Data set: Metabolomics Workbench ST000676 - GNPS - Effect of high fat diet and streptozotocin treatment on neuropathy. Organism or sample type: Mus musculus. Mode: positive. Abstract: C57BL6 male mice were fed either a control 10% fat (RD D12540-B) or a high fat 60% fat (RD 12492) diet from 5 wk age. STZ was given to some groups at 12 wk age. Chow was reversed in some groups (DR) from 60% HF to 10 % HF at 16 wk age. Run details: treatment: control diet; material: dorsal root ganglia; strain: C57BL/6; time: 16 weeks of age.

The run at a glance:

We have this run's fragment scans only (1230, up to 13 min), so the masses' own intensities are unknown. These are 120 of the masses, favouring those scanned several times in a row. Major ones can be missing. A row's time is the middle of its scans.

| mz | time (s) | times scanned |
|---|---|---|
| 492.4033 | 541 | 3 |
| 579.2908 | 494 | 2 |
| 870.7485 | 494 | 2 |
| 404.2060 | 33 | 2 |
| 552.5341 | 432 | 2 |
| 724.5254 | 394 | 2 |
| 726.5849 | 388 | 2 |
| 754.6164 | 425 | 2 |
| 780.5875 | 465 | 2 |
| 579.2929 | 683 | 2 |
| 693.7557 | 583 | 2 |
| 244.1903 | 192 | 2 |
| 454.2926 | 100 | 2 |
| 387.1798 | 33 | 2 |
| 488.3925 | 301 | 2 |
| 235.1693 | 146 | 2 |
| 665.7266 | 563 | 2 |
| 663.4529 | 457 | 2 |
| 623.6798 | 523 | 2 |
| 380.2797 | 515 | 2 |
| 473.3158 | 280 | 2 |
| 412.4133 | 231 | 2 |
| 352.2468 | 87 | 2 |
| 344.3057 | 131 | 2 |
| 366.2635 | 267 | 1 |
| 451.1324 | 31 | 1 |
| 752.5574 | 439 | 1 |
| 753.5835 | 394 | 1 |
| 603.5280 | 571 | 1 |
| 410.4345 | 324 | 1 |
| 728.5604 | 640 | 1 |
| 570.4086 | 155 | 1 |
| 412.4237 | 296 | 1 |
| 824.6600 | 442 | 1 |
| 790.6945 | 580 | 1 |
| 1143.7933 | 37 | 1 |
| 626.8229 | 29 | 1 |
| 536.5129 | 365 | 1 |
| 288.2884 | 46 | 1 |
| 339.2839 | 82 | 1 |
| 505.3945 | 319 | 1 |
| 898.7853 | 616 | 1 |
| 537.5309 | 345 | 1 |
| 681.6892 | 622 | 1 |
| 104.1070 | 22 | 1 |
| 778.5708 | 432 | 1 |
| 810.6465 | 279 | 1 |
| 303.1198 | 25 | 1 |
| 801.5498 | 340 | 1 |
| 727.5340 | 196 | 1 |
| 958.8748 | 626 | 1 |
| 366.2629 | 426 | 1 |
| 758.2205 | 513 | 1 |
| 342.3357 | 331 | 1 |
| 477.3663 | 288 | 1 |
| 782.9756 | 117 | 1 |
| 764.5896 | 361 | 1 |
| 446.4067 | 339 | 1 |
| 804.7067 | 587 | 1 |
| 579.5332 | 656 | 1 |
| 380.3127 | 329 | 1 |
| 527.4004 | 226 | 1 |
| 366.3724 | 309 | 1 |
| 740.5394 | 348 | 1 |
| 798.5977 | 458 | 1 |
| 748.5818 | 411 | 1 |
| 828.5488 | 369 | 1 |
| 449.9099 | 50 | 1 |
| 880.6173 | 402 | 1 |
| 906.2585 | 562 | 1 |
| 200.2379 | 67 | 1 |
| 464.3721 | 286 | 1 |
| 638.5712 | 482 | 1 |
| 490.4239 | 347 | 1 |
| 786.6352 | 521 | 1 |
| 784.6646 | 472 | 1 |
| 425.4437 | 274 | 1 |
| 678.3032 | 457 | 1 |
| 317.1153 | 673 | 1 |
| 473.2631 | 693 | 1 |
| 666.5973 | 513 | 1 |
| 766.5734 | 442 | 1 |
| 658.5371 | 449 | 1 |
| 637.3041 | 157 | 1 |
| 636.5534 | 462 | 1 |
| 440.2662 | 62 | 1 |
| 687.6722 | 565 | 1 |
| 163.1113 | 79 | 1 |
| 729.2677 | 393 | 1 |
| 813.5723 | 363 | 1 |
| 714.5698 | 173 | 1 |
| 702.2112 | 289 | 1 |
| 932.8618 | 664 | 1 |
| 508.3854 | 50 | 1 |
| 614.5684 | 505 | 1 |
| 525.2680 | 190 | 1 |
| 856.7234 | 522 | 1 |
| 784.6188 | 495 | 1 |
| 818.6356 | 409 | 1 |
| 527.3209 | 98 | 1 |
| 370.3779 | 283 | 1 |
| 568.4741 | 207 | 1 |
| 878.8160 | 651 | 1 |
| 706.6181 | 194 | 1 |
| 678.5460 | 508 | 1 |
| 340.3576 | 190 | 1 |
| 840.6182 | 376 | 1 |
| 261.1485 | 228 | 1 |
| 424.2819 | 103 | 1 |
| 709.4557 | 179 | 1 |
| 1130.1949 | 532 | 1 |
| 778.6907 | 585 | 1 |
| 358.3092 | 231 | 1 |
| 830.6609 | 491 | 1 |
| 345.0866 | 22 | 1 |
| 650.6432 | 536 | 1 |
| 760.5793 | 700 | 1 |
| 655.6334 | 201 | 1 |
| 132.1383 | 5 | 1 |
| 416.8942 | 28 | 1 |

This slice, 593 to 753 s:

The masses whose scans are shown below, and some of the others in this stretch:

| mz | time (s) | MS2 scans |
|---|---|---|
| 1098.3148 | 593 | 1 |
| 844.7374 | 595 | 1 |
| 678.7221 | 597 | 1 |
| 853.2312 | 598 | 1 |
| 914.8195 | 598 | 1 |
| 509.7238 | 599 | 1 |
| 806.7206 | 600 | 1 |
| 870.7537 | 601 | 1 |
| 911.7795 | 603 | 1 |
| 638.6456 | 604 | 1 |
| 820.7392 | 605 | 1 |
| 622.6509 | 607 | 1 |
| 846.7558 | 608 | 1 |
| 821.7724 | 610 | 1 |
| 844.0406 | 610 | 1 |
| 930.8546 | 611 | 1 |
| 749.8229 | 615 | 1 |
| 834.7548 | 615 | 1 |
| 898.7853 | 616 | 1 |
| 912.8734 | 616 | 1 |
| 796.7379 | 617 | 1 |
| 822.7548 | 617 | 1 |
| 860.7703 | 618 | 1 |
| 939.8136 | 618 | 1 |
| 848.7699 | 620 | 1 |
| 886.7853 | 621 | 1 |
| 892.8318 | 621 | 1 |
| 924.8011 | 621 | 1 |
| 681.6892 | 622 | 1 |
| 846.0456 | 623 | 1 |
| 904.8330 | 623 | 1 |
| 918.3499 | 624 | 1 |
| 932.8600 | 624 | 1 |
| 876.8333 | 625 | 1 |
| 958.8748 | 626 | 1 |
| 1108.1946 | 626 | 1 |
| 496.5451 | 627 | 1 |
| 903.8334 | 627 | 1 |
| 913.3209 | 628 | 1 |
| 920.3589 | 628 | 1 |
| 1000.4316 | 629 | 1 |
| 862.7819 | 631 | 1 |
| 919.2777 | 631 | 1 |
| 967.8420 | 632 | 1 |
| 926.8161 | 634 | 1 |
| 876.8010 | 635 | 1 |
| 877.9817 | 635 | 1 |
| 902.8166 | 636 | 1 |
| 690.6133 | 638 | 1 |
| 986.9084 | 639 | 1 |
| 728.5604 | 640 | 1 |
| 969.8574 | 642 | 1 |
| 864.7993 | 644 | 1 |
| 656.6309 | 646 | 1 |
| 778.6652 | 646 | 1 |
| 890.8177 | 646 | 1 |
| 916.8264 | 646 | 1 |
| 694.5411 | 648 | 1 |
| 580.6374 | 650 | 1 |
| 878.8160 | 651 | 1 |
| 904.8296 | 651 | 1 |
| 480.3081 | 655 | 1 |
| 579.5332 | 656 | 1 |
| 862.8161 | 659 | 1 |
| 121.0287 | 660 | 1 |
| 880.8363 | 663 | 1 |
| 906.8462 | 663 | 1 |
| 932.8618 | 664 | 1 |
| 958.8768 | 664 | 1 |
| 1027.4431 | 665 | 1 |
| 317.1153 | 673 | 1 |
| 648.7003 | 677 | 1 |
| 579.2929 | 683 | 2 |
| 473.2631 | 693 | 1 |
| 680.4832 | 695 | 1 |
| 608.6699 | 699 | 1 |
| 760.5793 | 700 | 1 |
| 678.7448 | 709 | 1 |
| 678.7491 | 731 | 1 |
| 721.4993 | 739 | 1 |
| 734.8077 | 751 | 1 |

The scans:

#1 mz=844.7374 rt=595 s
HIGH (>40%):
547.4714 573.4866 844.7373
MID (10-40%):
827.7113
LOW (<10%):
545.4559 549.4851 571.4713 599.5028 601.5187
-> triacylglycerol; TG 50:4; C53H94O6; [M+NH4]+.
Peak assignments: 844.7373: C53H98NO6+ precursor | 827.7113: C53H95O6+ loss of NH3 | 601.5187: C39H69O4+ | 599.5028: C39H67O4+ | 573.4866: C37H65O4+ | 547.4714: C35H63O4+ | 545.4559: C35H61O4+

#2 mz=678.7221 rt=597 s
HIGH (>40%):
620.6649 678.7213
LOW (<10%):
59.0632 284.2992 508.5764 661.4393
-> Likely inorganic or metal-containing ion. Confidence 0.80.

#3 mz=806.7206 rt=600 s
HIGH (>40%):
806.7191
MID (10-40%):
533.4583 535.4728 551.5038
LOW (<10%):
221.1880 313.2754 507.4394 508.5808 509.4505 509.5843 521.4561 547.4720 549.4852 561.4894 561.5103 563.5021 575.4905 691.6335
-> Lipid: TG 47:2 (C50H92O6, [M+NH4]+).
Peak assignments: 806.7191: C50H96NO6+ precursor | 691.6335: C48H83O2+ | 563.5021: C36H67O4+ | 561.5103: C33H69O6+ | 561.4894: C36H65O4+ | 551.5038: C35H67O4+ | 549.4852: C35H65O4+ | 547.4720: C35H63O4+ | 535.4728: C34H63O4+ | 533.4583: C34H61O4+ | 521.4561: C33H61O4+ | 508.5808: C35H74N+ | 507.4394: C32H59O4+

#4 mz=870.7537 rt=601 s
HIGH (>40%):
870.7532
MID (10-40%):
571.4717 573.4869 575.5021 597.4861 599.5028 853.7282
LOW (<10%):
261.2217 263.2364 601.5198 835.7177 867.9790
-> [M+NH4]+ of TG 52:5, C55H96O6 (rule-based lipid annotation). Sum composition; the individual chains are not resolved.
Peak assignments: 870.7532: C55H100NO6+ precursor | 853.7282: C55H97O6+ loss of NH3 | 835.7177: C55H95O5+ loss of H2O + NH3 | 601.5198: C39H69O4+ | 599.5028: C39H67O4+ | 597.4861: C39H65O4+ | 575.5021: C37H67O4+ | 573.4869: C37H65O4+ | 571.4717: C37H63O4+ | 261.2217: C18H29O+

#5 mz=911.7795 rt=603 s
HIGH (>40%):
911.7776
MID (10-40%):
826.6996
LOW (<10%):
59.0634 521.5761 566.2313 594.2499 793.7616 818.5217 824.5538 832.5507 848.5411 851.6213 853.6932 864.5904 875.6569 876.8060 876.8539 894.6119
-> Composition C57H103N2O6+; not identified further. This ion alone may not settle the call. Confidence 0.97.
Peak assignments: 911.7776: C57H103N2O6+ precursor | 826.6996: C53H94O6+•

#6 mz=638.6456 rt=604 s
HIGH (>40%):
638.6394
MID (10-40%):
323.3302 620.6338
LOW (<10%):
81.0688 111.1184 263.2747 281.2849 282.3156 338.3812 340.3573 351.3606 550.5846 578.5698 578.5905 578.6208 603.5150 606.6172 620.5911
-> C41H84NO3+; most likely C41H83NO3 as [M+H]+. No structure assigned. Confidence 0.95.
Peak assignments: 638.6394: C41H84NO3+ precursor | 620.6338: C41H82NO2+ loss of H2O | 606.6172: C40H80NO2+ loss of CH4O | 578.6208: C39H80NO+ loss of C2H4O2 | 351.3606: C24H47O+ | 340.3573: C22H46NO+ | 323.3302: C22H43O+ | 282.3156: C19H40N+ | 281.2849: C19H37O+ | 263.2747: C19H35+ | 81.0688: C6H9+

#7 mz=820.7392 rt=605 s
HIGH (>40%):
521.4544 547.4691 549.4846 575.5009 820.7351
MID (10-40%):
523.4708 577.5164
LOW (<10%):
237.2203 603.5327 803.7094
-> [M+NH4]+ of TG 48:2, C51H94O6 (rule-based lipid annotation). Sum composition; the individual chains are not resolved.
Peak assignments: 820.7351: C51H98NO6+ precursor | 803.7094: C51H95O6+ loss of NH3 | 603.5327: C39H71O4+ | 577.5164: C37H69O4+ | 575.5009: C37H67O4+ | 549.4846: C35H65O4+ | 547.4691: C35H63O4+ | 523.4708: C33H63O4+ | 521.4544: C33H61O4+

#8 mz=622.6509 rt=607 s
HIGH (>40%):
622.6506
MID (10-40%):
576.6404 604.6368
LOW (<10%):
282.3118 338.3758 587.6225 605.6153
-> C41H84NO2+; most likely C41H83NO2 as [M+H]+. No structure assigned. Confidence 0.89.
Peak assignments: 622.6506: C41H84NO2+ precursor | 604.6368: C41H82NO+ loss of H2O | 576.6404: C40H82N+ loss of CH2O2 | 338.3758: C23H48N+

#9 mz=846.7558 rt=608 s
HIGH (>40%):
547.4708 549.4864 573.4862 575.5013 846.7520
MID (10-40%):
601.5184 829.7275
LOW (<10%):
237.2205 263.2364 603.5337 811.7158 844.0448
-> [M+NH4]+ of TG 50:3, C53H96O6 (rule-based lipid annotation).
Peak assignments: 846.7520: C53H100NO6+ precursor | 829.7275: C53H97O6+ loss of NH3 | 603.5337: C39H71O4+ | 601.5184: C39H69O4+ | 575.5013: C37H67O4+ | 573.4862: C37H65O4+ | 549.4864: C35H65O4+ | 547.4708: C35H63O4+

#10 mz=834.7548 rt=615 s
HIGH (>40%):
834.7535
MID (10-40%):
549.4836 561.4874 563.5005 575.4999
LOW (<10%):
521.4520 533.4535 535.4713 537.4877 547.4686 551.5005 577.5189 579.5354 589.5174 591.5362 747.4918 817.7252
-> Level 3: TG 49:2 | C52H96O6 | [M+NH4]+.
Peak assignments: 834.7535: C52H100NO6+ precursor | 817.7252: C52H97O6+ loss of NH3 | 589.5174: C38H69O4+ | 579.5354: C37H71O4+ | 577.5189: C37H69O4+ | 575.4999: C37H67O4+ | 563.5005: C36H67O4+ | 561.4874: C36H65O4+ | 549.4836: C35H65O4+ | 547.4686: C35H63O4+ | 537.4877: C34H65O4+ | 535.4713: C34H63O4+

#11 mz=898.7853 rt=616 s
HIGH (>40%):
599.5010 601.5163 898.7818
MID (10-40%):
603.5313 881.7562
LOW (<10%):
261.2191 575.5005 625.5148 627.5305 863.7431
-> [M+NH4]+ of TG 54:5, C57H100O6 (rule-based lipid annotation).
Peak assignments: 898.7818: C57H104NO6+ precursor | 881.7562: C57H101O6+ loss of NH3 | 863.7431: C57H99O5+ loss of H2O + NH3 | 627.5305: C41H71O4+ | 625.5148: C41H69O4+ | 603.5313: C39H71O4+ | 601.5163: C39H69O4+ | 599.5010: C39H67O4+ | 575.5005: C37H67O4+

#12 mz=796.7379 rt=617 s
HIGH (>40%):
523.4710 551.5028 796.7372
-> triacylglycerol; TG 46:0; C49H94O6; [M+NH4]+.
Peak assignments: 796.7372: C49H98NO6+ precursor | 551.5028: C35H67O4+ | 523.4710: C33H63O4+

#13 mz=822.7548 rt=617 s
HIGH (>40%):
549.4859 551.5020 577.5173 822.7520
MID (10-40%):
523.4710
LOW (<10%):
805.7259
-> triacylglycerol; TG 48:1; C51H96O6; [M+NH4]+.
Peak assignments: 822.7520: C51H100NO6+ precursor | 577.5173: C37H69O4+ | 551.5020: C35H67O4+ | 549.4859: C35H65O4+ | 523.4710: C33H63O4+

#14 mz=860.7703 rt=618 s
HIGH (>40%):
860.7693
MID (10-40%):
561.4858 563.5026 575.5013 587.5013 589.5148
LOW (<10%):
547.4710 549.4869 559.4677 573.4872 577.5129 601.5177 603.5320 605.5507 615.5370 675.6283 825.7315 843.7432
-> [M+NH4]+ of TG 51:3, C54H98O6 (rule-based lipid annotation).
Peak assignments: 860.7693: C54H102NO6+ precursor | 843.7432: C54H99O6+ loss of NH3 | 825.7315: C54H97O5+ loss of H2O + NH3 | 675.6283: C44H83O4+ loss of C10H19NO2 | 615.5370: C40H71O4+ | 605.5507: C39H73O4+ | 603.5320: C39H71O4+ | 601.5177: C39H69O4+ | 589.5148: C38H69O4+ | 587.5013: C38H67O4+ | 575.5013: C37H67O4+ | 573.4872: C37H65O4+ | 563.5026: C36H67O4+ | 561.4858: C36H65O4+ | 549.4869: C35H65O4+ | 547.4710: C35H63O4+

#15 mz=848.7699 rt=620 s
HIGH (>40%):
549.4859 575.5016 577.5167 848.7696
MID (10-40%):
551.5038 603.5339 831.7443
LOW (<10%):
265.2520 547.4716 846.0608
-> Lipid: TG 50:2 (C53H98O6, [M+NH4]+). Sum composition; the individual chains are not resolved.
Peak assignments: 848.7696: C53H102NO6+ precursor | 831.7443: C53H99O6+ loss of NH3 | 603.5339: C39H71O4+ | 577.5167: C37H69O4+ | 575.5016: C37H67O4+ | 551.5038: C35H67O4+ | 549.4859: C35H65O4+ | 547.4716: C35H63O4+ | 265.2520: C18H33O+

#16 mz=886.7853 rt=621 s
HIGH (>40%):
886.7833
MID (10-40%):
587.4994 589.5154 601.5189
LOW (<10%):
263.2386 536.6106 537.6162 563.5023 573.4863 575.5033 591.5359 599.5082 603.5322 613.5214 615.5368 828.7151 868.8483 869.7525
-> Composition C56H104NO6+; not identified further. Confidence 1.00. Class: Glycerolipids.
Peak assignments: 886.7833: C56H104NO6+ precursor | 869.7525: C56H101O6+ loss of NH3 | 828.7151: C53H96O6+• | 615.5368: C40H71O4+ | 613.5214: C40H69O4+ | 603.5322: C39H71O4+ | 601.5189: C39H69O4+ | 591.5359: C38H71O4+ | 589.5154: C38H69O4+ | 587.4994: C38H67O4+ | 575.5033: C37H67O4+ | 573.4863: C37H65O4+ | 563.5023: C36H67O4+ | 536.6106: C37H78N+

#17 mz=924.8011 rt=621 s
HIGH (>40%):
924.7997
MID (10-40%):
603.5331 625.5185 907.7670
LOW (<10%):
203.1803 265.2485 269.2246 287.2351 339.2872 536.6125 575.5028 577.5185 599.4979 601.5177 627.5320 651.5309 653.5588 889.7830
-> Composition C59H106NO6+; not identified further. Confidence 1.00. Class: Glycerolipids.
Peak assignments: 924.7997: C59H106NO6+ precursor | 651.5309: C43H71O4+ | 627.5320: C41H71O4+ | 625.5185: C41H69O4+ | 603.5331: C39H71O4+ | 601.5177: C39H69O4+ | 577.5185: C37H69O4+ | 575.5028: C37H67O4+ | 339.2872: C21H39O3+ | 287.2351: C20H31O+

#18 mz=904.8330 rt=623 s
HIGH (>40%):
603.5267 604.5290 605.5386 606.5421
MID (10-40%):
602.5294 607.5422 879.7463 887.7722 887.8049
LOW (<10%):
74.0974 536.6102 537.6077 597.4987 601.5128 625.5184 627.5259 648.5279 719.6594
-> Composition C57H110NO6+; not identified further. Confidence 0.94. Class: Glycerolipids.
Peak assignments: 887.8049: C57H107O6+ loss of NH3 | 606.5421: C38H72NO4+ | 605.5386: C38H71NO4+• | 604.5290: C38H70NO4+ | 602.5294: C39H70O4+• | 536.6102: C37H78N+

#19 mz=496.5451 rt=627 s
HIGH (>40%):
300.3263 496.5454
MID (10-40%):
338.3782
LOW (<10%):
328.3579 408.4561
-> Composition C33H70NO+; not identified further. Confidence 0.96.
Peak assignments: 496.5454: C33H70NO+ precursor | 408.4561: C28H58N+ loss of C5H12O | 338.3782: C23H48N+ loss of C10H22O | 328.3579: C21H46NO+ loss of C12H24 | 300.3263: C19H42NO+ loss of C14H28

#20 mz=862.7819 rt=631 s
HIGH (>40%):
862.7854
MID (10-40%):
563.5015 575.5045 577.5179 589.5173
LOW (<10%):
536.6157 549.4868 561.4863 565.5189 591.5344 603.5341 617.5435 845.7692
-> triacylglycerol; TG 51:2; C54H100O6; [M+NH4]+.
Peak assignments: 862.7854: C54H104NO6+ precursor | 603.5341: C39H71O4+ | 591.5344: C38H71O4+ | 589.5173: C38H69O4+ | 577.5179: C37H69O4+ | 575.5045: C37H67O4+ | 565.5189: C36H69O4+ | 563.5015: C36H67O4+ | 561.4863: C36H65O4+ | 549.4868: C35H65O4+ | 536.6157: C37H78N+

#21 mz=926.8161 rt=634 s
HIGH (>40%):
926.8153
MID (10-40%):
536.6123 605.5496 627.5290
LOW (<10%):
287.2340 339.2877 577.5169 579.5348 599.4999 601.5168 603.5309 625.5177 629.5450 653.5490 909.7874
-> Composition C59H108NO6+; not identified further. Confidence 1.00. Class: Glycerolipids.
Peak assignments: 926.8153: C59H108NO6+ precursor | 909.7874: C59H105O6+ loss of NH3 | 653.5490: C43H73O4+ | 625.5177: C41H69O4+ | 605.5496: C39H73O4+ | 603.5309: C39H71O4+ | 599.4999: C39H67O4+ | 577.5169: C37H69O4+ | 536.6123: C37H78N+ | 339.2877: C21H39O3+

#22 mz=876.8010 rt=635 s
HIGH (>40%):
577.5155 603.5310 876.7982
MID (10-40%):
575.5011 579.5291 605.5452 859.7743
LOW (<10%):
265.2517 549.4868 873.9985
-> Lipid: TG 52:2 (C55H102O6, [M+NH4]+).
Peak assignments: 876.7982: C55H106NO6+ precursor | 859.7743: C55H103O6+ loss of NH3 | 603.5310: C39H71O4+ | 577.5155: C37H69O4+ | 575.5011: C37H67O4+ | 265.2517: C18H33O+

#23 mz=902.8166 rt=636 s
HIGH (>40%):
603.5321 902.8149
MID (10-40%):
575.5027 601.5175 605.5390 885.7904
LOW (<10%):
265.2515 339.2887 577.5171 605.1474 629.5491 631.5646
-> Composition C57H108NO6+; not identified further. Confidence 1.00. Class: Glycerolipids.
Peak assignments: 902.8149: C57H108NO6+ precursor | 885.7904: C57H105O6+ loss of NH3 | 631.5646: C41H75O4+ | 629.5491: C41H73O4+ | 605.5390: C38H71NO4+• | 603.5321: C39H71O4+ | 601.5175: C39H69O4+ | 575.5027: C37H67O4+ | 339.2887: C21H39O3+ | 265.2515: C18H33O+

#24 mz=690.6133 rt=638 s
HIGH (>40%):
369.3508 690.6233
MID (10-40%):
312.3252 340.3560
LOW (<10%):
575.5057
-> [M+NH4]+ of CE 20:4, C47H76O2 (rule-based lipid annotation). The chain is known only by its carbons and double bonds.
Peak assignments: 690.6233: C47H80NO2+ precursor | 369.3508: C27H45+ | 340.3560: C22H46NO+ | 312.3252: C20H42NO+

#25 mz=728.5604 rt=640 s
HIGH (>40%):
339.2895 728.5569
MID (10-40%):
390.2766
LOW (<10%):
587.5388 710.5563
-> [M+H]+ of PE O-36:3, C41H78NO7P. Confidence 0.94.
Peak assignments: 728.5569: C41H79NO7P+ precursor | 339.2895: C21H39O3+

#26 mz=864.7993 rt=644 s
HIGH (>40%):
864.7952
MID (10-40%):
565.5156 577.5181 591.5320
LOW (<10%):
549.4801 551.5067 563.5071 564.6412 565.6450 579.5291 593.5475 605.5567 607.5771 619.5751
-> Lipid: TG 51:1 (C54H102O6, [M+NH4]+). Sum composition; the individual chains are not resolved.
Peak assignments: 864.7952: C54H106NO6+ precursor | 593.5475: C38H73O4+ | 591.5320: C38H71O4+ | 577.5181: C37H69O4+ | 565.5156: C36H69O4+ | 564.6412: C39H82N+

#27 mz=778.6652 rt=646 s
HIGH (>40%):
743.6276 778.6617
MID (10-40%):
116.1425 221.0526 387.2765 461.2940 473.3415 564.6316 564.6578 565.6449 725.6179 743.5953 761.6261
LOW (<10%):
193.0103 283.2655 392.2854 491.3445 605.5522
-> Mass differences fit H2O + NH3 to 743.6276. Small ions: 116.1425 C7H18N+. No formula scored well. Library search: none.

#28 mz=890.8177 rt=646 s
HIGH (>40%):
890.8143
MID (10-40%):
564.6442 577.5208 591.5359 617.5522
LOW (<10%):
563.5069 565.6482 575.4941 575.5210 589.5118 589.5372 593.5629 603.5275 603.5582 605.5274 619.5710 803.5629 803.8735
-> Composition C56H108NO6+; not identified further. Confidence 1.00. Class: Glycerolipids.
Peak assignments: 890.8143: C56H108NO6+ precursor | 617.5522: C40H73O4+ | 591.5359: C38H71O4+ | 589.5372: C35H73O6+ | 577.5208: C37H69O4+ | 575.5210: C34H71O6+ | 564.6442: C39H82N+

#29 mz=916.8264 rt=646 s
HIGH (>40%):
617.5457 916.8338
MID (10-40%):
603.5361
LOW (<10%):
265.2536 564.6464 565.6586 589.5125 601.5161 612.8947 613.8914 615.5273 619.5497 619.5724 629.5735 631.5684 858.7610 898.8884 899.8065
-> [M+NH4]+ of TG 55:3, C58H106O6 (rule-based lipid annotation). Only the total of carbons and double bonds is known.
Peak assignments: 916.8338: C58H110NO6+ precursor | 899.8065: C58H107O6+ loss of NH3 | 631.5684: C41H75O4+ | 617.5457: C40H73O4+ | 603.5361: C39H71O4+ | 601.5161: C39H69O4+ | 564.6464: C39H82N+

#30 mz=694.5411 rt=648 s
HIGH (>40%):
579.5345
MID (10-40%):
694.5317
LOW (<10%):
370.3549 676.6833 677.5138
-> Tentative composition C37H77NO8P+. This scan alone may not settle the call.

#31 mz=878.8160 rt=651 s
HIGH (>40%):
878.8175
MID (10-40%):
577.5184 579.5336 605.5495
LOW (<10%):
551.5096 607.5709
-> Lipid: TG 52:1 (C55H104O6, [M+NH4]+). Only the total of carbons and double bonds is known.
Peak assignments: 878.8175: C55H108NO6+ precursor | 605.5495: C39H73O4+ | 579.5336: C37H71O4+ | 577.5184: C37H69O4+

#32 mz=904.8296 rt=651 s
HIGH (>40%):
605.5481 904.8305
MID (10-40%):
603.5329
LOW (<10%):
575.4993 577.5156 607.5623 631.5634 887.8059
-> triacylglycerol; TG 54:2; C57H106O6; [M+NH4]+.
Peak assignments: 904.8305: C57H110NO6+ precursor | 631.5634: C41H75O4+ | 607.5623: C39H75O4+ | 605.5481: C39H73O4+ | 603.5329: C39H71O4+ | 577.5156: C37H69O4+ | 575.4993: C37H67O4+

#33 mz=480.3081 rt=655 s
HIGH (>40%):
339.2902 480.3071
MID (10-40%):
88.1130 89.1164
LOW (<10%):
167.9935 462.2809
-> Fragments are those of a lysophosphatidylethanolamine. Mass fits LPE 18:1, C23H46NO7P, as [M+H]+.
Peak assignments: 480.3071: C23H47NO7P+ precursor | 339.2902: C21H39O3+ loss of C2H8NO4P | 88.1130: C5H14N+

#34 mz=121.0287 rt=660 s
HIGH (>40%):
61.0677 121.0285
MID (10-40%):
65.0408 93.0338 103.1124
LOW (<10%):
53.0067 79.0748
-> Composition C7H5O2+; not identified further.

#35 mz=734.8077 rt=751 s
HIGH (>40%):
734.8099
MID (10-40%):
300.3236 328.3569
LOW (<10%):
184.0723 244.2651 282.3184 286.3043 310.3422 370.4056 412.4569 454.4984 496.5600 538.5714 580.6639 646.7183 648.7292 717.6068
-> Formula candidates: C50H104NO+ 0.20. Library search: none.

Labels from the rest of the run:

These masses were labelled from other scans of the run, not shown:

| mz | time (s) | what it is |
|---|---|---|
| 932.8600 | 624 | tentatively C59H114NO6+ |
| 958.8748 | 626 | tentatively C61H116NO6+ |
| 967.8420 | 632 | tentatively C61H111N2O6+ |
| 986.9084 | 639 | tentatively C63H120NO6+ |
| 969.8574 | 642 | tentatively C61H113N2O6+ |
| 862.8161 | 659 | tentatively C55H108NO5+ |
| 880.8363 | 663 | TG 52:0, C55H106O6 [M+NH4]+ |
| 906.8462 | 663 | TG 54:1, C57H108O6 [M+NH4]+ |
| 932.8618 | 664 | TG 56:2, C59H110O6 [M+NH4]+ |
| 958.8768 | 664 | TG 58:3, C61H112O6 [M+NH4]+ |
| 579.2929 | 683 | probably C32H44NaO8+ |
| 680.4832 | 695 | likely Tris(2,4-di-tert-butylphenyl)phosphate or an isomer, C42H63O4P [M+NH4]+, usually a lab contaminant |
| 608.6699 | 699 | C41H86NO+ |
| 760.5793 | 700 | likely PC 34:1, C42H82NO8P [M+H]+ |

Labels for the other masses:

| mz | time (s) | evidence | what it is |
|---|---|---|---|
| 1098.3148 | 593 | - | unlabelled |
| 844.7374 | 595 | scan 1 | TG 50:4, C53H94O6 [M+NH4]+ |
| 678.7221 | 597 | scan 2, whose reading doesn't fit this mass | unlabelled |
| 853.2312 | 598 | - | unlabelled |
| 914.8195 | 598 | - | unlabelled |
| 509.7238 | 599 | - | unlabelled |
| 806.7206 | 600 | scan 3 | TG 47:2, C50H92O6 [M+NH4]+ |
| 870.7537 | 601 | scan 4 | TG 52:5, C55H96O6 [M+NH4]+ |
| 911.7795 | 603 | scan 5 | probably C57H103N2O6+ |
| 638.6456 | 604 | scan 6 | probably C41H83NO3 [M+H]+ |
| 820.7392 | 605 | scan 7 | TG 48:2, C51H94O6 [M+NH4]+ |
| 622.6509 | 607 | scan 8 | probably C41H83NO2 [M+H]+ |
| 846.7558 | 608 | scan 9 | TG 50:3, C53H96O6 [M+NH4]+ |
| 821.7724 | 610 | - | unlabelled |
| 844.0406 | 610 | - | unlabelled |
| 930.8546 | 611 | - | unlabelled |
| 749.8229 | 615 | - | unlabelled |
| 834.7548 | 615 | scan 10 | TG 49:2, C52H96O6 [M+NH4]+ |
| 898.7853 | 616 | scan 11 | TG 54:5, C57H100O6 [M+NH4]+ |
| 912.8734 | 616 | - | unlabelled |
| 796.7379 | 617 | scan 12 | TG 46:0, C49H94O6 [M+NH4]+ |
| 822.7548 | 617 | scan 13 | TG 48:1, C51H96O6 [M+NH4]+ |
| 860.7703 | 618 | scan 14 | TG 51:3, C54H98O6 [M+NH4]+ |
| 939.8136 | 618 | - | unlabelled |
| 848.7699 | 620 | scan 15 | TG 50:2, C53H98O6 [M+NH4]+ |
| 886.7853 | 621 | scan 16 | C56H104NO6+ |
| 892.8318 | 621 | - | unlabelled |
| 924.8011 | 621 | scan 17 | C59H106NO6+ |
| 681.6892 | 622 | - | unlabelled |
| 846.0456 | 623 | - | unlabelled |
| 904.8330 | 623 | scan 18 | C57H110NO6+ |
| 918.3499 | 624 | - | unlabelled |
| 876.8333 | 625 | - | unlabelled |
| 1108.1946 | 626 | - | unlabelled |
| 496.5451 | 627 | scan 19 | C33H70NO+ |
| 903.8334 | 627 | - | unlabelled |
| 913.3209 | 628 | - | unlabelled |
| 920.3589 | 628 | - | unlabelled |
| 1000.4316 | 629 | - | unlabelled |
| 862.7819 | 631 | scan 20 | TG 51:2, C54H100O6 [M+NH4]+ |
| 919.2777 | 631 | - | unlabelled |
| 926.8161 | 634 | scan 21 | C59H108NO6+ |
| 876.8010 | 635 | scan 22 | TG 52:2, C55H102O6 [M+NH4]+ |
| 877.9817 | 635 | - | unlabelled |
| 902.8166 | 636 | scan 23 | C57H108NO6+ |
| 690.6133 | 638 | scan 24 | CE 20:4, C47H76O2 [M+NH4]+ |
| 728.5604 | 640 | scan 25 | PE O-36:3, C41H78NO7P [M+H]+ |
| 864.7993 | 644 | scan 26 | TG 51:1, C54H102O6 [M+NH4]+ |
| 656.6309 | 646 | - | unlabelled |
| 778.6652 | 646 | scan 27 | unlabelled |
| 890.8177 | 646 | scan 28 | C56H108NO6+ |
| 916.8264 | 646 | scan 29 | TG 55:3, C58H106O6 [M+NH4]+ |
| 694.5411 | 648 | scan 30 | tentatively C37H77NO8P+ |
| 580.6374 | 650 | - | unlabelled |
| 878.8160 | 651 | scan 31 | TG 52:1, C55H104O6 [M+NH4]+ |
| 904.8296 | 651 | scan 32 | TG 54:2, C57H106O6 [M+NH4]+ |
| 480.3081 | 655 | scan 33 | LPE 18:1, C23H46NO7P [M+H]+ |
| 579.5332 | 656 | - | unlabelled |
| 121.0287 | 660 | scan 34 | probably C7H5O2+ |
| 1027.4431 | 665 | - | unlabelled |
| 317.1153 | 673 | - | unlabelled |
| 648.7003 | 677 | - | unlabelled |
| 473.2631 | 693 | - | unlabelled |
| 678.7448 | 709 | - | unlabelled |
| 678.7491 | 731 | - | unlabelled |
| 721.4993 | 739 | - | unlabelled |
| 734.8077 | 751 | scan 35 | unlabelled |